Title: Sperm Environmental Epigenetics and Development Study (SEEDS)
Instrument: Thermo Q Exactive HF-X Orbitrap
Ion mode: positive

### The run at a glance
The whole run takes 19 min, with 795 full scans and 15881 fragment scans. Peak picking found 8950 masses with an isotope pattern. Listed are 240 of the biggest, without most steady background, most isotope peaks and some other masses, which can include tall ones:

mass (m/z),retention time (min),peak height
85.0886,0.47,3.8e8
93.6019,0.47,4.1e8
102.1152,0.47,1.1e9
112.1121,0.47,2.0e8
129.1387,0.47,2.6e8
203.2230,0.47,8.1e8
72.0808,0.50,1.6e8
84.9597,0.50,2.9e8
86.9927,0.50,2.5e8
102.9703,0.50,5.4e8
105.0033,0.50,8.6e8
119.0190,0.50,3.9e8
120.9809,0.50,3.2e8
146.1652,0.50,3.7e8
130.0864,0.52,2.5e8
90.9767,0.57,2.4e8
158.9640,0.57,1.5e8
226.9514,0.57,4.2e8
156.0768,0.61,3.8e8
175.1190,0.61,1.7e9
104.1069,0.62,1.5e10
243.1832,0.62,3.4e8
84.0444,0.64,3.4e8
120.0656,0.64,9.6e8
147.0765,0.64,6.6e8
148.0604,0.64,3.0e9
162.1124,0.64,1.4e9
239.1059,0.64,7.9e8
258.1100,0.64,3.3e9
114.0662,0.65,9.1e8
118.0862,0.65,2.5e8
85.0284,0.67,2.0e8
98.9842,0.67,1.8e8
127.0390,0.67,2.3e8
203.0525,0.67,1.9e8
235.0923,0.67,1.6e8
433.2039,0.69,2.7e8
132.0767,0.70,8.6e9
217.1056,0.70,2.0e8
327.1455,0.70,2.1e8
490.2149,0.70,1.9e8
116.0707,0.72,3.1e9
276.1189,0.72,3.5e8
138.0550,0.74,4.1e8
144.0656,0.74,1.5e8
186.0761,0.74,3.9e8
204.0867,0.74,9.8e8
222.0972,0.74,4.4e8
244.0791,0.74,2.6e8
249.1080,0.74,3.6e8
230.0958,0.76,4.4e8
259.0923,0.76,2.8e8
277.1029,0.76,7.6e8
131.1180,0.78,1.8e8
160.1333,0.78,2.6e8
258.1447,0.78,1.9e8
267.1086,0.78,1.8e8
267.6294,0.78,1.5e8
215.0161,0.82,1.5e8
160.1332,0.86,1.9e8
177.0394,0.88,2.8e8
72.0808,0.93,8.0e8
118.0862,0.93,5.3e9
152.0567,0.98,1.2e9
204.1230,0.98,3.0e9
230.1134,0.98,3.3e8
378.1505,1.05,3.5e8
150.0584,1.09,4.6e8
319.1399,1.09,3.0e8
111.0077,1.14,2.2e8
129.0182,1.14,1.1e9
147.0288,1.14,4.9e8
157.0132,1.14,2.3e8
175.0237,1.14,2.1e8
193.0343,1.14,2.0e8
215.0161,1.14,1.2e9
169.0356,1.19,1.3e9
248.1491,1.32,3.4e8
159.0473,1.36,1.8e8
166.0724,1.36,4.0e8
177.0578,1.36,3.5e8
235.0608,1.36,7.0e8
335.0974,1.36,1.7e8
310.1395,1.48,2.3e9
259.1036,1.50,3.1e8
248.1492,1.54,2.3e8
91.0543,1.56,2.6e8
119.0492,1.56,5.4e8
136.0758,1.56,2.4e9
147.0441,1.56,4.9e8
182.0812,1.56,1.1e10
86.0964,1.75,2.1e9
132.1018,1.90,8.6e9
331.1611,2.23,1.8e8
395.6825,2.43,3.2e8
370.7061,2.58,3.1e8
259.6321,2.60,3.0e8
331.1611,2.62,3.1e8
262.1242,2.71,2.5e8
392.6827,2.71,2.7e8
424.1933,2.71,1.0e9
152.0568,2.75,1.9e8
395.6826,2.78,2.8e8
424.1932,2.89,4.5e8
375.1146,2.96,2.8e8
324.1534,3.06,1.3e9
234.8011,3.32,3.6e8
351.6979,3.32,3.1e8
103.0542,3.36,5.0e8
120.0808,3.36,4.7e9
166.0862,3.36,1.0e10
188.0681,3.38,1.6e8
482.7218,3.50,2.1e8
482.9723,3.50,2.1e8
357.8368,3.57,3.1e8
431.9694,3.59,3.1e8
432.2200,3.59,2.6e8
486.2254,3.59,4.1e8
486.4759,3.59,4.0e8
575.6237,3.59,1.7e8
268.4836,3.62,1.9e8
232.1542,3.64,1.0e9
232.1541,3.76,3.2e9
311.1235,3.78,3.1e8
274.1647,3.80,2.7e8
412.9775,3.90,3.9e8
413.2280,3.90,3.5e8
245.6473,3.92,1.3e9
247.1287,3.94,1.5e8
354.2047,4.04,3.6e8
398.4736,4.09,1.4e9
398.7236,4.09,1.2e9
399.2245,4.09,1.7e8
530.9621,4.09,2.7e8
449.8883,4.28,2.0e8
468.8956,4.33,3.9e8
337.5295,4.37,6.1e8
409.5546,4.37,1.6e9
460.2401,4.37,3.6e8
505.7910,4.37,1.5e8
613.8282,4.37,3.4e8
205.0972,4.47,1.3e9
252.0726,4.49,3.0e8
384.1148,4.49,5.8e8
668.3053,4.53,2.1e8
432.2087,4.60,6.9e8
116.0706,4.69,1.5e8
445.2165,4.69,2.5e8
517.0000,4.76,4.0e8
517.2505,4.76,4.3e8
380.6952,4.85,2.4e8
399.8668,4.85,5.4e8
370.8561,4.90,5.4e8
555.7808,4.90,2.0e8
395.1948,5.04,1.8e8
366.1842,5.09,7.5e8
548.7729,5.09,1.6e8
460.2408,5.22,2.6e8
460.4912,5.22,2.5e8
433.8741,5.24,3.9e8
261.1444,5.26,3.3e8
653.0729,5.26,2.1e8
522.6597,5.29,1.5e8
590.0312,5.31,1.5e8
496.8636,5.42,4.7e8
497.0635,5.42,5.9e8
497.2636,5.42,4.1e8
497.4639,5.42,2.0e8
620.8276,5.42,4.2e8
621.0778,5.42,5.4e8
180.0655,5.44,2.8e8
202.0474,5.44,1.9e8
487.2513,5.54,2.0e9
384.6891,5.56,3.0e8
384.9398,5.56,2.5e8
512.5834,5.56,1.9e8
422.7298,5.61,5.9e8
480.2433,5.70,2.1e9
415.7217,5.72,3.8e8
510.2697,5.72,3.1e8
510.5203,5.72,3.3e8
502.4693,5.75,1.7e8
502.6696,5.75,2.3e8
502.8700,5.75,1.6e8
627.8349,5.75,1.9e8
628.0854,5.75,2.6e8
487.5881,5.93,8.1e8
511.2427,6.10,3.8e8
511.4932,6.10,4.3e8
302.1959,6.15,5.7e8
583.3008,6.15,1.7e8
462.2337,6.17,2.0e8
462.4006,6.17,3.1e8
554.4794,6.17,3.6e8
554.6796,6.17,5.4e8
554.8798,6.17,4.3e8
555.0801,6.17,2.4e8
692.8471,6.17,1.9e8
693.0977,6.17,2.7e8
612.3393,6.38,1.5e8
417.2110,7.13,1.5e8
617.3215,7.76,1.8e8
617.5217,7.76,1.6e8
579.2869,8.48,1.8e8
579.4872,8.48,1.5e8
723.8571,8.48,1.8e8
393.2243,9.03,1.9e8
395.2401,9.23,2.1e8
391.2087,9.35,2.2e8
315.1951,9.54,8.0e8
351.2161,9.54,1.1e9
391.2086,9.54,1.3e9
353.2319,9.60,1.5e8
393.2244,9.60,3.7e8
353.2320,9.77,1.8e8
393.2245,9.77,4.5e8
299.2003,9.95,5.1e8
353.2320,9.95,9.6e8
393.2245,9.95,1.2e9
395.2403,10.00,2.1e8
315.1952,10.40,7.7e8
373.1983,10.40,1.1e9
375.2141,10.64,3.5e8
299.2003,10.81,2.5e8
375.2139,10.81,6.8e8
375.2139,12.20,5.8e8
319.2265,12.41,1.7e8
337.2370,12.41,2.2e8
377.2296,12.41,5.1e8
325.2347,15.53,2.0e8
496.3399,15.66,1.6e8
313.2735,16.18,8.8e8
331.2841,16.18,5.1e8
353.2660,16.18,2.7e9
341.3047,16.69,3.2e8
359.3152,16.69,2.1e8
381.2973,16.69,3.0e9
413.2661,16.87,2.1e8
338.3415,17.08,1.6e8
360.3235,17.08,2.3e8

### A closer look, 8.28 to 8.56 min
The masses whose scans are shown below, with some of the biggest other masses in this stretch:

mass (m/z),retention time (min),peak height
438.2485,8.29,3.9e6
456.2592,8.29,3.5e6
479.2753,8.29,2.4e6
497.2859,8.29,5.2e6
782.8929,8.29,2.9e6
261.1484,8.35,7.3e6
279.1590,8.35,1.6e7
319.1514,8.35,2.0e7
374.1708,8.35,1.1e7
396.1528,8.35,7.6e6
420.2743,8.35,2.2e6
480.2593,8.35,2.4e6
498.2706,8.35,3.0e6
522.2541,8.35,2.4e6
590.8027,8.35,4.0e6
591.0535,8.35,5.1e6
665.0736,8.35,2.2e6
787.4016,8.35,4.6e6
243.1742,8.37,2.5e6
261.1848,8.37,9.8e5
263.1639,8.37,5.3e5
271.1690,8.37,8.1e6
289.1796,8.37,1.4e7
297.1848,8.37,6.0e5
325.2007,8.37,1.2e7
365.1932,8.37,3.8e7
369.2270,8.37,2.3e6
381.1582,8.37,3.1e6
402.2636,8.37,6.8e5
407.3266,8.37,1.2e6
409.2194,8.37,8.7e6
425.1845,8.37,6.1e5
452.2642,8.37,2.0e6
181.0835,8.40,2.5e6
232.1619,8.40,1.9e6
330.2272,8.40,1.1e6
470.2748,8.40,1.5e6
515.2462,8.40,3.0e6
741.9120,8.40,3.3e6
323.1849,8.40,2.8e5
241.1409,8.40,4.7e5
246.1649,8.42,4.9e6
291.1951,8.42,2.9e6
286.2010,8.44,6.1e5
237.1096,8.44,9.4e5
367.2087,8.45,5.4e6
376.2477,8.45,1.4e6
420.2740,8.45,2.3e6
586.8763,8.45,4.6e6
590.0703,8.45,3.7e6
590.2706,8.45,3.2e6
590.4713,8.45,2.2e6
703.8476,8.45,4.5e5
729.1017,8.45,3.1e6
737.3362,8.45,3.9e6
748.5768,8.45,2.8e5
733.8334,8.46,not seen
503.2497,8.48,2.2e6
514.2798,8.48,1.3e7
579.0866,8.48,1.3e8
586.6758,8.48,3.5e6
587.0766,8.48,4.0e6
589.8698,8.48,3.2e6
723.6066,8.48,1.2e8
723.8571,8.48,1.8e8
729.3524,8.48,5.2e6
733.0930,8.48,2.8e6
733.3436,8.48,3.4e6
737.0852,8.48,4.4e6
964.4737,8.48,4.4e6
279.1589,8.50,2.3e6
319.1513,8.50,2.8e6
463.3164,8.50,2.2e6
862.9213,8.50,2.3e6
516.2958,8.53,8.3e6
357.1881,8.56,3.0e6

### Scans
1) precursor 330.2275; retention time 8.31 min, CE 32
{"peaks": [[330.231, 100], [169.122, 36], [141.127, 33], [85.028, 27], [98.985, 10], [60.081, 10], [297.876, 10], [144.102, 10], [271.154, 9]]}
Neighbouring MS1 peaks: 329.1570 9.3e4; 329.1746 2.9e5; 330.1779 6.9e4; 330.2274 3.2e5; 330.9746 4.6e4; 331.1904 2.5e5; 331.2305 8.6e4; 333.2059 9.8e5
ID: [M+H]+ of CAR 10:1;O, C17H31NO5 (rule-based lipid annotation).
Assigned peaks: 60.081 C3H10N+ | 85.028 C4H5O2+ | 141.127 C9H17O+ | 144.102 C7H14NO2+ | 169.122 C10H17O2+ | 271.154 C14H23O5+ (loss of C3H9N) | 330.231 precursor

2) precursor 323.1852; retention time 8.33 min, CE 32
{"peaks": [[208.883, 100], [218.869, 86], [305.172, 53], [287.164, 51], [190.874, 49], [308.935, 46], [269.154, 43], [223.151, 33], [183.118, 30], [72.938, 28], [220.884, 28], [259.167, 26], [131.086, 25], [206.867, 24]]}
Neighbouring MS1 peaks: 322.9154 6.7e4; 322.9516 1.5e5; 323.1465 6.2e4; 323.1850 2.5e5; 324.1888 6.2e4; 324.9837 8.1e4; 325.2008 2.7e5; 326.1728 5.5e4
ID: Tentative composition C18H27O5+. Much of the strong signal is not assigned to this ion. The spectrum may be mixed.

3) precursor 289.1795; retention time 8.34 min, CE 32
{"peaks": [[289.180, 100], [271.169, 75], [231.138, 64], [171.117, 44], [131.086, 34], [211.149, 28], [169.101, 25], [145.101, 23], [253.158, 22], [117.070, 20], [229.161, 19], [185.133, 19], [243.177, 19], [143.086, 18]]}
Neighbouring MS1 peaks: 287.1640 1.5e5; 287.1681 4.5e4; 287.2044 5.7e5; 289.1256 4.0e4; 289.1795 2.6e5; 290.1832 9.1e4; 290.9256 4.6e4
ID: Ion formula C18H25O3+; adduct and structure open. (p = 1.00).
Assigned peaks: 117.070 C9H9+ | 131.086 C10H11+ | 143.086 C11H11+ | 145.101 C11H13+ | 169.101 C13H13+ | 171.117 C13H15+ | 185.133 C14H17+ | 211.149 C16H19+ (loss of C2H6O3) | 231.138 C15H19O2+ (loss of C3H6O) | 253.158 C18H21O+ (loss of 2 H2O) | 271.169 C18H23O2+ (loss of H2O) | 289.180 precursor

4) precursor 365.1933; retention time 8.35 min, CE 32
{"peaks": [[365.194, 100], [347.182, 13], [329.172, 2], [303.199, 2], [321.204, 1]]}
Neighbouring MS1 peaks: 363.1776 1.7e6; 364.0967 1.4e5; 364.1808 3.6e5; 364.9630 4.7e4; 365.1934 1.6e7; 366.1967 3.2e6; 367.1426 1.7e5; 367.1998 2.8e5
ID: Likely formula C18H30O6 ([M+Na]+, ion C18H30NaO6+). (p = 0.96).
Assigned peaks: 321.204 C17H30NaO4+ (loss of CO2) | 347.182 C18H28NaO5+ (loss of H2O) | 365.194 precursor
Chance of each structure for C18H30O6 [M+Na]+: 2,3-Dinor-6-keto-prostaglandin F1 a, CCCCCC(O)C=CC1C(O)CC(O)C1CC(=O)CCC(=O)O, p=11% | none of these, p=89%

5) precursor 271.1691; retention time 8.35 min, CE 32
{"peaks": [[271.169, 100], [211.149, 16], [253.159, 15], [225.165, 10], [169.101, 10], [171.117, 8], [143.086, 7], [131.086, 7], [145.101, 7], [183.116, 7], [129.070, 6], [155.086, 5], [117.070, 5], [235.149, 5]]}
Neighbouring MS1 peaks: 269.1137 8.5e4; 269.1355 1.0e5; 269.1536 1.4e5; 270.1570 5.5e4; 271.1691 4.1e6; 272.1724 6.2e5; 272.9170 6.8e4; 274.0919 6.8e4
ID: Comes out with scan 3, whose fragments include this mass, so it may be a piece formed before the scan. From this scan alone: Ion formula C18H23O2+; adduct and structure open. (p = 1.00).
Assigned peaks: 117.070 C9H9+ | 129.070 C10H9+ | 131.086 C10H11+ | 143.086 C11H11+ | 145.101 C11H13+ | 155.086 C12H11+ | 169.101 C13H13+ | 171.117 C13H15+ | 183.116 C14H15+ (loss of C4H8O2) | 211.149 C16H19+ (loss of C2H4O2) | 225.165 C17H21+ (loss of CH2O2) | 235.149 C18H19+ (loss of 2 H2O) | 253.159 C18H21O+ (loss of H2O) | 271.169 precursor

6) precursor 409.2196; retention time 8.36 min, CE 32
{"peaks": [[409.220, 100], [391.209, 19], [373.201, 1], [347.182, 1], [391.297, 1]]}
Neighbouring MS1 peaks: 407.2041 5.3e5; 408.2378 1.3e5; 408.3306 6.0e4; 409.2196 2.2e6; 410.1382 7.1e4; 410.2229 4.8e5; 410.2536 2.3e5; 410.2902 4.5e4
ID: Likely formula C20H34O7 ([M+Na]+, ion C20H34NaO7+). (p = 0.96).
Assigned peaks: 347.182 C18H28NaO5+ (loss of C2H6O2) | 391.209 C20H32NaO6+ (loss of H2O) | 409.220 precursor
Chance of each structure for C20H34O7 [M+Na]+: Rhodojaponin VI, CC1(O)CC23CC(O)C4(O)C(C(O)C(O)C4(C)C)C(C)(O)C2CCC1C3O, p=12% | CC(O)CCCC(O)C=CC1C(O)CC(O)C1CC(=O)CCCCC(=O)O, p=11% | Kalmitoxin I, CC1(O)CC23C(O)C1CCC2C(C)(O)C1CC(O)C(C)(C)C1(O)C(O)C3O, p=5% | none of these, p=72%

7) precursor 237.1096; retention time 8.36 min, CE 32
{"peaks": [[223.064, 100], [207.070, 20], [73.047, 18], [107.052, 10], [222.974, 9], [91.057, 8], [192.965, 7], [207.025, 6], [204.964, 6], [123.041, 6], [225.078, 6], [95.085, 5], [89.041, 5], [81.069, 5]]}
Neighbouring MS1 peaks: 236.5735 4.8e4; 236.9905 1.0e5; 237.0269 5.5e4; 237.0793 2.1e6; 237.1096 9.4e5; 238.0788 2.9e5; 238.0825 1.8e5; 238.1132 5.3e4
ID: Likely siloxane background ion. (p = 0.95) The spectrum may be mixed.

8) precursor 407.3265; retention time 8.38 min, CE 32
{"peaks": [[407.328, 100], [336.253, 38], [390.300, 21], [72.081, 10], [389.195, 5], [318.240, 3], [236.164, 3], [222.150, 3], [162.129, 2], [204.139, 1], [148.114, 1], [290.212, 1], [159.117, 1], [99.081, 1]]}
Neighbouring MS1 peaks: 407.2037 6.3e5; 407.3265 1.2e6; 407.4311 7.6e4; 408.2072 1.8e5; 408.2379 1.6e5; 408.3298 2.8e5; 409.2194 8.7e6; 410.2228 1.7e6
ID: Ion formula C24H43N2O3+; adduct and structure open. (p = 0.91).
Assigned peaks: 72.081 C4H10N+ | 162.129 C11H16N+ | 236.164 C14H22NO2+ | 336.253 C20H34NO3+ (loss of C4H9N) | 390.300 C24H40NO3+ (loss of NH3) | 407.328 precursor

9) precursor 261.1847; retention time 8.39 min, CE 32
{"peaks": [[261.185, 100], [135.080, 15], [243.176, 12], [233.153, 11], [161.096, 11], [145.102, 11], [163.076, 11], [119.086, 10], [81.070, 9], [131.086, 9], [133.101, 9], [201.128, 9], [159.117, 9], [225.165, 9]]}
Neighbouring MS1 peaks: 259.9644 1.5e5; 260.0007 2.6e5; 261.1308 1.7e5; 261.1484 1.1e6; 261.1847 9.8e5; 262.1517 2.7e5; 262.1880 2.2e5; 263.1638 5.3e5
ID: Ion formula C17H25O2+; adduct and structure open. (p = 0.96).
Assigned peaks: 81.070 C6H9+ | 119.086 C9H11+ | 131.086 C10H11+ | 133.101 C10H13+ | 135.080 C9H11O+ | 145.102 C11H13+ | 159.117 C12H15+ | 161.096 C11H13O+ | 163.076 C10H11O2+ (loss of C7H14) | 201.128 C14H17O+ (loss of C3H8O) | 225.165 C17H21+ (loss of 2 H2O) | 233.153 C15H21O2+ (loss of C2H4) | 261.185 precursor

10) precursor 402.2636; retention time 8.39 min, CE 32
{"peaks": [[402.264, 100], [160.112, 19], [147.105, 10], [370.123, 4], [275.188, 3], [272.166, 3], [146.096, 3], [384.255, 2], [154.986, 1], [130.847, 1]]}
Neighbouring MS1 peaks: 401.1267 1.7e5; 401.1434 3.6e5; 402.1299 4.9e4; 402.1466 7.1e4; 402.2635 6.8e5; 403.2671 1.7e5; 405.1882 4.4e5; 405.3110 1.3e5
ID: Ion formula C24H36NO4+; adduct and structure open. Another ion of the same compound would help confirm this. (p = 0.92).
Assigned peaks: 146.096 C10H12N+ | 147.105 C10H13N+• | 160.112 C11H14N+ | 275.188 C17H25NO2+• | 402.264 precursor

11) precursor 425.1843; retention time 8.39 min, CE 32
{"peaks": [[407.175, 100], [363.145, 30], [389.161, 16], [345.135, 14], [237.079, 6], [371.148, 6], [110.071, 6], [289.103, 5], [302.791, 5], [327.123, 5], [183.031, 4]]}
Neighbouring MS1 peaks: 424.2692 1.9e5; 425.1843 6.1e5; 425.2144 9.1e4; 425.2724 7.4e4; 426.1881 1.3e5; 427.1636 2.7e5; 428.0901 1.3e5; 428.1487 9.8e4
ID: Precursor loses H2O to 407.175. Fragments with one fitting formula: 110.071 C5H8N3+.

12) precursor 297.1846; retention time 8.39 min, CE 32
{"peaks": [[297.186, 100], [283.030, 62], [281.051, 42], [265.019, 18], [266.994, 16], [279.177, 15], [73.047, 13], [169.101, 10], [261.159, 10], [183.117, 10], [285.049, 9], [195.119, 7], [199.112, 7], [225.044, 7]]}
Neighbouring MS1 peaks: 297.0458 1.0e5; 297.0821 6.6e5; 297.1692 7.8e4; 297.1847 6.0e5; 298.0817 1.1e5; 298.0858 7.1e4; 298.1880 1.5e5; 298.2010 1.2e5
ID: Tentative composition C20H25O2+. This scan alone may not settle the call. The spectrum may be mixed.

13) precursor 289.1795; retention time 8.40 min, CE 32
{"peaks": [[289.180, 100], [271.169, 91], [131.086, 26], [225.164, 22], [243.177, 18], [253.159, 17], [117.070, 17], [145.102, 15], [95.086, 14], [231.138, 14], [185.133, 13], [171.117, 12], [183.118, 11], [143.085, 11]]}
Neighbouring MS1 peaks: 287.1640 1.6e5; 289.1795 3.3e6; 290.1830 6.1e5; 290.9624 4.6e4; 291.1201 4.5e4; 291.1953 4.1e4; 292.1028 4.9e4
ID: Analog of 3,8,12,16-tetramethyl-7,18-dioxatricyclo[13.3.0.06,8]octadeca-2,11,15-trien-17-one (CC1=CCCC2(C)OC2CCC(C)=CC2OC(=O)C(C)=C2CC1); mass difference -28.0313, -C2H4. Ion C18H25O3+, neutral C18H24O3. The formula is firmer than the structure.
Assigned peaks: 95.086 C7H11+ | 117.070 C9H9+ | 131.086 C10H11+ | 143.085 C11H11+ | 145.102 C11H13+ | 171.117 C13H15+ | 183.118 C14H15+ | 185.133 C14H17+ | 225.164 C17H21+ (loss of CH2O2 + H2O) | 253.159 C18H21O+ (loss of 2 H2O) | 271.169 C18H23O2+ (loss of H2O) | 289.180 precursor

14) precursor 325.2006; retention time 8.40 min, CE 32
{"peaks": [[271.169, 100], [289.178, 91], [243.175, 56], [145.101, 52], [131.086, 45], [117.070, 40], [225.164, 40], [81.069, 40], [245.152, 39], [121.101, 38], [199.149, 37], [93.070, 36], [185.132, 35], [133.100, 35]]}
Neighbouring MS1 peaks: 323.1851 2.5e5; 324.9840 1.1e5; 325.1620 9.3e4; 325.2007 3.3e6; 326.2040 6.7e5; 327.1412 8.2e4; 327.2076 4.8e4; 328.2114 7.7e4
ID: Ion formula C18H29O5+; adduct and structure open. (p = 1.00).
Assigned peaks: 81.069 C6H9+ | 93.070 C7H9+ | 117.070 C9H9+ | 121.101 C9H13+ | 131.086 C10H11+ | 145.101 C11H13+ | 199.149 C15H19+ | 225.164 C17H21+ | 243.175 C17H23O+ | 271.169 C18H23O2+ (loss of 3 H2O)

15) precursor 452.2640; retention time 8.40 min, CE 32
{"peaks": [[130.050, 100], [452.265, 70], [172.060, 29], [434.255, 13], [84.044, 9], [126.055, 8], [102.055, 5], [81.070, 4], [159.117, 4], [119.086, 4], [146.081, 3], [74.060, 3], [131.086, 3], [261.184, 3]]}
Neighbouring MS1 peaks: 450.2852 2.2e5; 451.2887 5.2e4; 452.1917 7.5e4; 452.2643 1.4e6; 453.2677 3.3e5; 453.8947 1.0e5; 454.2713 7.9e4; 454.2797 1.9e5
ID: Tentative composition C24H38NO7+. (p = 0.51).
Assigned peaks: 81.070 C6H9+ | 84.044 C4H6NO+ | 102.055 C4H8NO2+ | 126.055 C6H8NO2+ | 130.050 C5H8NO3+ | 172.060 C7H10NO4+ | 434.255 C24H36NO6+ (loss of H2O) | 452.265 precursor

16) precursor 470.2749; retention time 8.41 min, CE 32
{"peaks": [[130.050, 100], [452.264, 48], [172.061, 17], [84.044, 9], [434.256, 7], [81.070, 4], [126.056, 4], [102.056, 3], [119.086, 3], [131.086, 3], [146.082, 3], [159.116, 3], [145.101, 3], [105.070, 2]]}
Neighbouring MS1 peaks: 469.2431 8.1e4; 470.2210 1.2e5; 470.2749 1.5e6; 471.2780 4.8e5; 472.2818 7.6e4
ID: Tentative composition C24H40NO8+. (p = 0.81).
Assigned peaks: 84.044 C4H6NO+ | 130.050 C5H8NO3+ | 172.061 C7H10NO4+ | 452.264 C24H38NO7+ (loss of H2O)

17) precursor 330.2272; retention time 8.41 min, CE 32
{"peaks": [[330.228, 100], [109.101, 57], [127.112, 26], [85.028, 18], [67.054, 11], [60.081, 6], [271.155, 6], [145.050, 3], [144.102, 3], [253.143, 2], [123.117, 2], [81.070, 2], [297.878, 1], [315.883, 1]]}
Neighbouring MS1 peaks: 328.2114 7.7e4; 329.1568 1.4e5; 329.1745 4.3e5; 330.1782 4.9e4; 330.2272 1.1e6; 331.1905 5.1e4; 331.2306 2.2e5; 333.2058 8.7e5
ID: Likely formula C17H31NO5 ([M+H]+, ion C17H32NO5+). (p = 0.90).
Assigned peaks: 60.081 C3H10N+ | 67.054 C5H7+ | 85.028 C4H5O2+ | 109.101 C8H13+ | 127.112 C8H15O+ | 144.102 C7H14NO2+ | 145.050 C6H9O4+ | 253.143 C14H21O4+ | 271.155 C14H23O5+ (loss of C3H9N) | 330.228 precursor

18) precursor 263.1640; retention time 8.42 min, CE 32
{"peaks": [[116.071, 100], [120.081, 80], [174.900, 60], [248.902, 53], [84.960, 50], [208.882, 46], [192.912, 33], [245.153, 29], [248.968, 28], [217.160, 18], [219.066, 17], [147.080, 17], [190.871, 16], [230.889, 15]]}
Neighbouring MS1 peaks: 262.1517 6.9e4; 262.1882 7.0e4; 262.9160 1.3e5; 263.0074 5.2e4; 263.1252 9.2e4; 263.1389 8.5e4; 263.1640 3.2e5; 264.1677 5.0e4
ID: Unassigned. The spectrum may be mixed.

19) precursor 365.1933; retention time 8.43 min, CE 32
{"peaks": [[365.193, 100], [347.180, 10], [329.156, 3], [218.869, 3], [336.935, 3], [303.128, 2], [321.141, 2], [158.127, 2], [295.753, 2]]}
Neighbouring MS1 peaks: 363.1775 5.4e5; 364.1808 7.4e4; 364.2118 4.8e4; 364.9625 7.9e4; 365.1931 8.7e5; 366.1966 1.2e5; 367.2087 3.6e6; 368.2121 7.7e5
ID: Tentative composition C18H30NaO6+. This scan alone may not settle the call.

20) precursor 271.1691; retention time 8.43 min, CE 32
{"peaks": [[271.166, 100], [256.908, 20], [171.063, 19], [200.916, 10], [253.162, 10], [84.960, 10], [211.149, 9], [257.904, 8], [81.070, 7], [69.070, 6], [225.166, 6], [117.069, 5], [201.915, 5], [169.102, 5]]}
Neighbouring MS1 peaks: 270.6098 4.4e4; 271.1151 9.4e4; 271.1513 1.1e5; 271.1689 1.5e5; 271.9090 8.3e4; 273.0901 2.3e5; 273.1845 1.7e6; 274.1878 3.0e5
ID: Elutes with scan 3, which has this ion among its fragments, so it may be a piece formed before the scan. From this scan alone: Precursor loses C2H4O2 to 211.149. Fragments with one fitting formula: 81.070 C6H9+, 69.070 C5H9+. The spectrum may be mixed.

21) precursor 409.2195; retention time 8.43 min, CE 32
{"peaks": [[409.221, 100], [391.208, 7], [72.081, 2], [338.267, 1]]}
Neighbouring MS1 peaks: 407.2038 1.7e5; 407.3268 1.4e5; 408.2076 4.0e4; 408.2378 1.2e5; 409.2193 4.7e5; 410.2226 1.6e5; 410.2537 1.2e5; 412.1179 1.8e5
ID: Tentative composition C20H34NaO7+. This scan alone may not settle the call. (p = 0.82).
Assigned peaks: 391.208 C20H32NaO6+ (loss of H2O) | 409.221 precursor
Chance of each structure for C20H34O7 [M+Na]+: Rhodojaponin VI, CC1(O)CC23CC(O)C4(O)C(C(O)C(O)C4(C)C)C(C)(O)C2CCC1C3O, p=20% | Kalmitoxin I, CC1(O)CC23C(O)C1CCC2C(C)(O)C1CC(O)C(C)(C)C1(O)C(O)C3O, p=5% | CC1(O)CC2(O)CC(O)C3(O)C(C(O)C(O)C3(C)C)C(C)(O)C3CCC1C32, p=4% | none of these, p=71%

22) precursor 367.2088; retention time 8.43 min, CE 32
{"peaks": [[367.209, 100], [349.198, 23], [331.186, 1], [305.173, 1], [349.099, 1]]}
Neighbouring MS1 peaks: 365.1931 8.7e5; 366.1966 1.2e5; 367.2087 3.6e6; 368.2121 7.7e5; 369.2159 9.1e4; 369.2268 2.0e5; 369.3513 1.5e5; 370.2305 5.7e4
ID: Likely formula C18H32O6 ([M+Na]+, ion C18H32NaO6+). (p = 0.96).
Assigned peaks: 305.173 C16H26NaO4+ (loss of C2H6O2) | 349.198 C18H30NaO5+ (loss of H2O) | 367.209 precursor

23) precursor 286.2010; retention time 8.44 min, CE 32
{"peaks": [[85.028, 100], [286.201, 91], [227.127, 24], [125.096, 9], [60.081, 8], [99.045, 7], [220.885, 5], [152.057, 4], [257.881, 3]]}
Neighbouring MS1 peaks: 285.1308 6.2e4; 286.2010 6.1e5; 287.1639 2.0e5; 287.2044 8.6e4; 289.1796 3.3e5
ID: CAR 8:1, C15H27NO4, [M+H]+; acylcarnitine by its class-specific fragments.
Assigned peaks: 60.081 C3H10N+ | 85.028 C4H5O2+ | 99.045 C5H7O2+ | 125.096 C8H13O+ | 227.127 C12H19O4+ (loss of C3H9N) | 286.201 precursor

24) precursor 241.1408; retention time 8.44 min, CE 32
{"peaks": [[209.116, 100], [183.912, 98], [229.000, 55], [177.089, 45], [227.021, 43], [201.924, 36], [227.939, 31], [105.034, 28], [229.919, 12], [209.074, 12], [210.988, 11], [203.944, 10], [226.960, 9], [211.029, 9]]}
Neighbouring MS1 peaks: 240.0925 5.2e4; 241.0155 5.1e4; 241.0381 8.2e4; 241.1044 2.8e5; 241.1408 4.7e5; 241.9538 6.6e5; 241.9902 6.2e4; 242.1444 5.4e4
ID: Likely inorganic or metal-containing ion. This scan alone may not settle the call. (p = 0.78)

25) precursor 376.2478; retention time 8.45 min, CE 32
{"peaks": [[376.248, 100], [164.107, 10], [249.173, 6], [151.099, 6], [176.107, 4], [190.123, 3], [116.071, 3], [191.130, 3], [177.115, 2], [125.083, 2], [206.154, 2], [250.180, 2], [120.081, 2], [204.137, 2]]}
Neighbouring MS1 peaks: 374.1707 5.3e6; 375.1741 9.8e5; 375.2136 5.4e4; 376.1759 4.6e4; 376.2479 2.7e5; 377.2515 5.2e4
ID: Ion formula C22H34NO4+; adduct and structure open. (p = 1.00).
Assigned peaks: 116.071 C5H10NO2+ | 120.081 C8H10N+ | 151.099 C9H13NO+• | 164.107 C10H14NO+ | 176.107 C11H14NO+ | 190.123 C12H16NO+ | 191.130 C12H17NO+• | 206.154 C13H20NO+ | 249.173 C15H23NO2+• | 250.180 C15H24NO2+ | 376.248 precursor

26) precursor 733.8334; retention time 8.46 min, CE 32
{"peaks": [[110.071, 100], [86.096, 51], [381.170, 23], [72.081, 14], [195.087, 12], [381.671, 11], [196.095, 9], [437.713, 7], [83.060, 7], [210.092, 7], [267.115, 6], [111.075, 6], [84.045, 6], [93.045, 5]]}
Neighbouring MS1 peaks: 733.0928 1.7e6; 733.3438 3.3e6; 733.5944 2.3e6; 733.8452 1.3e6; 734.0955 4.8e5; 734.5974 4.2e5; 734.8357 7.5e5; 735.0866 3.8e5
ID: Fragments with one fitting formula: 110.071 C5H8N3+, 93.045 C5H5N2+, 86.096 C5H12N+, 84.045 C4H6NO+, 83.060 C4H7N2+, 72.081 C4H10N+. Commonly read as 110.071 (histidine immonium), 86.096 (leucine or isoleucine immonium), though other structures fit.

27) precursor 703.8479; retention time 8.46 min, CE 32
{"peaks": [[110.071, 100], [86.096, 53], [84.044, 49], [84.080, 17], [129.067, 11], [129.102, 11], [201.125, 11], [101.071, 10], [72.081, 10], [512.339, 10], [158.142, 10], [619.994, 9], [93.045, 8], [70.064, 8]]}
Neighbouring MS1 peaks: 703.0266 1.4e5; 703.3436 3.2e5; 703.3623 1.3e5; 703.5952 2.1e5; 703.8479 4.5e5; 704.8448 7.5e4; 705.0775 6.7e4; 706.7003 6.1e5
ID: Fragments with one fitting formula: 129.102 C6H13N2O+, 110.071 C5H8N3+, 101.071 C4H9N2O+, 93.045 C5H5N2+, 86.096 C5H12N+, 84.080 C5H10N+, 84.044 C4H6NO+, 72.081 C4H10N+. Commonly read as 110.071 (histidine immonium), 86.096 (leucine or isoleucine immonium), 84.080 (lysine or pipecolate immonium), though other structures fit. The spectrum may be mixed.

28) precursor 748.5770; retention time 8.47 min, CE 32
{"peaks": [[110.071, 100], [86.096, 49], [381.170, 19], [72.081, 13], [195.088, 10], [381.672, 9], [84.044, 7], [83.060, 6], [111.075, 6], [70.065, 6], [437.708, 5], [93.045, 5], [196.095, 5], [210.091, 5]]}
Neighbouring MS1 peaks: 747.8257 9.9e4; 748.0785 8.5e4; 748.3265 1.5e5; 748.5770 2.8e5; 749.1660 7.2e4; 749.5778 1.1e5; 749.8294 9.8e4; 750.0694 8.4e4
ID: Fragments with one fitting formula: 110.071 C5H8N3+, 93.045 C5H5N2+, 86.096 C5H12N+, 84.044 C4H6NO+, 83.060 C4H7N2+, 72.081 C4H10N+, 70.065 C4H8N+. Commonly read as 110.071 (histidine immonium), 86.096 (leucine or isoleucine immonium), though other structures fit. The spectrum may be mixed.

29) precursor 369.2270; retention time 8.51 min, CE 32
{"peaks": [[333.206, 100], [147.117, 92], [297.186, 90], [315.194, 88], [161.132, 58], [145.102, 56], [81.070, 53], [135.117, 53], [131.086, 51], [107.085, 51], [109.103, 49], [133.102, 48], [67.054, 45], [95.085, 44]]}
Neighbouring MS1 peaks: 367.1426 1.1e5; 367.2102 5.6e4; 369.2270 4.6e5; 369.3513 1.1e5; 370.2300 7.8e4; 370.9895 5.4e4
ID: Ion formula C20H33O6+; adduct and structure open. (p = 0.99).
Assigned peaks: 67.054 C5H7+ | 81.070 C6H9+ | 95.085 C7H11+ | 107.085 C8H11+ | 131.086 C10H11+ | 133.102 C10H13+ | 135.117 C10H15+ | 145.102 C11H13+ | 147.117 C11H15+ | 161.132 C12H17+ | 333.206 C20H29O4+ (loss of 2 H2O)

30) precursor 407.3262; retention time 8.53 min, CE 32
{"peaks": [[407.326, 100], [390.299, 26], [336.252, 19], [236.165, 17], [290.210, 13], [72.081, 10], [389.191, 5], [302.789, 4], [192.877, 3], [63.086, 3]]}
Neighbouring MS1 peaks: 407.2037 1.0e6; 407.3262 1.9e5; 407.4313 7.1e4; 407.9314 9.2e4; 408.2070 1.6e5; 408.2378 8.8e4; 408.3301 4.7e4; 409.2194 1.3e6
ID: Tentative composition C24H43N2O3+. This scan alone may not settle the call. The spectrum may be mixed.

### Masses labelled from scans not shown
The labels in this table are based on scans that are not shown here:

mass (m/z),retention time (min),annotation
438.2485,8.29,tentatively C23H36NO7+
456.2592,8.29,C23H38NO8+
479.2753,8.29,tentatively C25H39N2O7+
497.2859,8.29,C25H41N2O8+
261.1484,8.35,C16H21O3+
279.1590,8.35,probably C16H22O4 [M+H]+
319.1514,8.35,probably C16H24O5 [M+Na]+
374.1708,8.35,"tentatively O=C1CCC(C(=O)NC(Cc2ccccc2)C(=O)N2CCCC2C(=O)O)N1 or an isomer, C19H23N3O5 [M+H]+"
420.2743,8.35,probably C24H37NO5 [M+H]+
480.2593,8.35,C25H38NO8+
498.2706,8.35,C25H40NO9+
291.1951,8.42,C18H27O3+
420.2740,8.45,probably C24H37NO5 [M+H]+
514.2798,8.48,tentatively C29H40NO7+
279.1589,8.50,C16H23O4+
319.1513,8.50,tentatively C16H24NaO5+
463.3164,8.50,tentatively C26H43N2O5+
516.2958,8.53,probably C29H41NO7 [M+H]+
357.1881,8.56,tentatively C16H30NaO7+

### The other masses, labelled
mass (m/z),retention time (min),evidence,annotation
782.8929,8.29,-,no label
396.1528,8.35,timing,probably [M+Na]+ of the molecule that gives 374.1708 (C19H23N3O5)
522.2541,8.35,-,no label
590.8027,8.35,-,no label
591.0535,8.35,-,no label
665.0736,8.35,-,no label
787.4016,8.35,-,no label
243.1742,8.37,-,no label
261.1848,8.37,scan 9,C17H25O2+
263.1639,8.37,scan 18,no label
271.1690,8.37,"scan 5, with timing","C18H23O2+, probably an in-source fragment of the molecule that gives 325.2007 (C18H29O5+)"
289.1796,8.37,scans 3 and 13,C18H25O3+
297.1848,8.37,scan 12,tentatively C20H25O2+ (the spectrum may be mixed)
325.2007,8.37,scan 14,C18H29O5+
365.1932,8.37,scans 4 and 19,probably C18H30O6 [M+Na]+
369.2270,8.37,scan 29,C20H33O6+
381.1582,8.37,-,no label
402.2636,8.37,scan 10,probably C24H36NO4+
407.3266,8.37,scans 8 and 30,C24H43N2O3+
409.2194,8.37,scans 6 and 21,probably C20H34O7 [M+Na]+
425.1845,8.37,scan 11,no label
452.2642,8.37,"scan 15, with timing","C24H38NO7+, probably an in-source fragment of the molecule that gives 470.2748 (tentatively C24H40NO8+)"
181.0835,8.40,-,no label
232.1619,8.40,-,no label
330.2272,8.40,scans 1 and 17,"CAR 10:1;O, C17H31NO5 [M+H]+"
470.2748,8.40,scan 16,tentatively C24H40NO8+
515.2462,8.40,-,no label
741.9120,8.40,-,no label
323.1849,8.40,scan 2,tentatively C18H27O5+ (the spectrum may be mixed)
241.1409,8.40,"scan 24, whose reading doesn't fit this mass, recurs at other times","no label (perhaps background, or a peak's tail)"
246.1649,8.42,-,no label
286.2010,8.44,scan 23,"CAR 8:1, C15H27NO4 [M+H]+"
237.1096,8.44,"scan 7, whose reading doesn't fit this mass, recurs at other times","no label (perhaps background, or a peak's tail)"
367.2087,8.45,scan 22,probably C18H32O6 [M+Na]+
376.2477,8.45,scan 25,C22H34NO4+
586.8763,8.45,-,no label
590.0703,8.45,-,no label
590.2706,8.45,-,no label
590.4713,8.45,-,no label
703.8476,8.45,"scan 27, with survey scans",probably an isotope peak of 703.3430
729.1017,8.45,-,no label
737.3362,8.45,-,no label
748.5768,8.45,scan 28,no label
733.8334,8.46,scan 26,no label
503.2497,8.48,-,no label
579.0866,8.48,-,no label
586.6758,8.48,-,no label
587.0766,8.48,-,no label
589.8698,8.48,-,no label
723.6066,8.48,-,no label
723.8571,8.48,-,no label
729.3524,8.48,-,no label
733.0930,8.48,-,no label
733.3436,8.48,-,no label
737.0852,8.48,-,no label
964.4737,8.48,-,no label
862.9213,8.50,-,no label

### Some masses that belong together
- At 8.35 min, 2 masses probably come from one molecule, tentatively O=C1CCC(C(=O)NC(Cc2ccccc2)C(=O)N2CCCC2C(=O)O)N1 or an isomer (C19H23N3O5): 374.1708 [M+H]+ and 396.1528 [M+Na]+.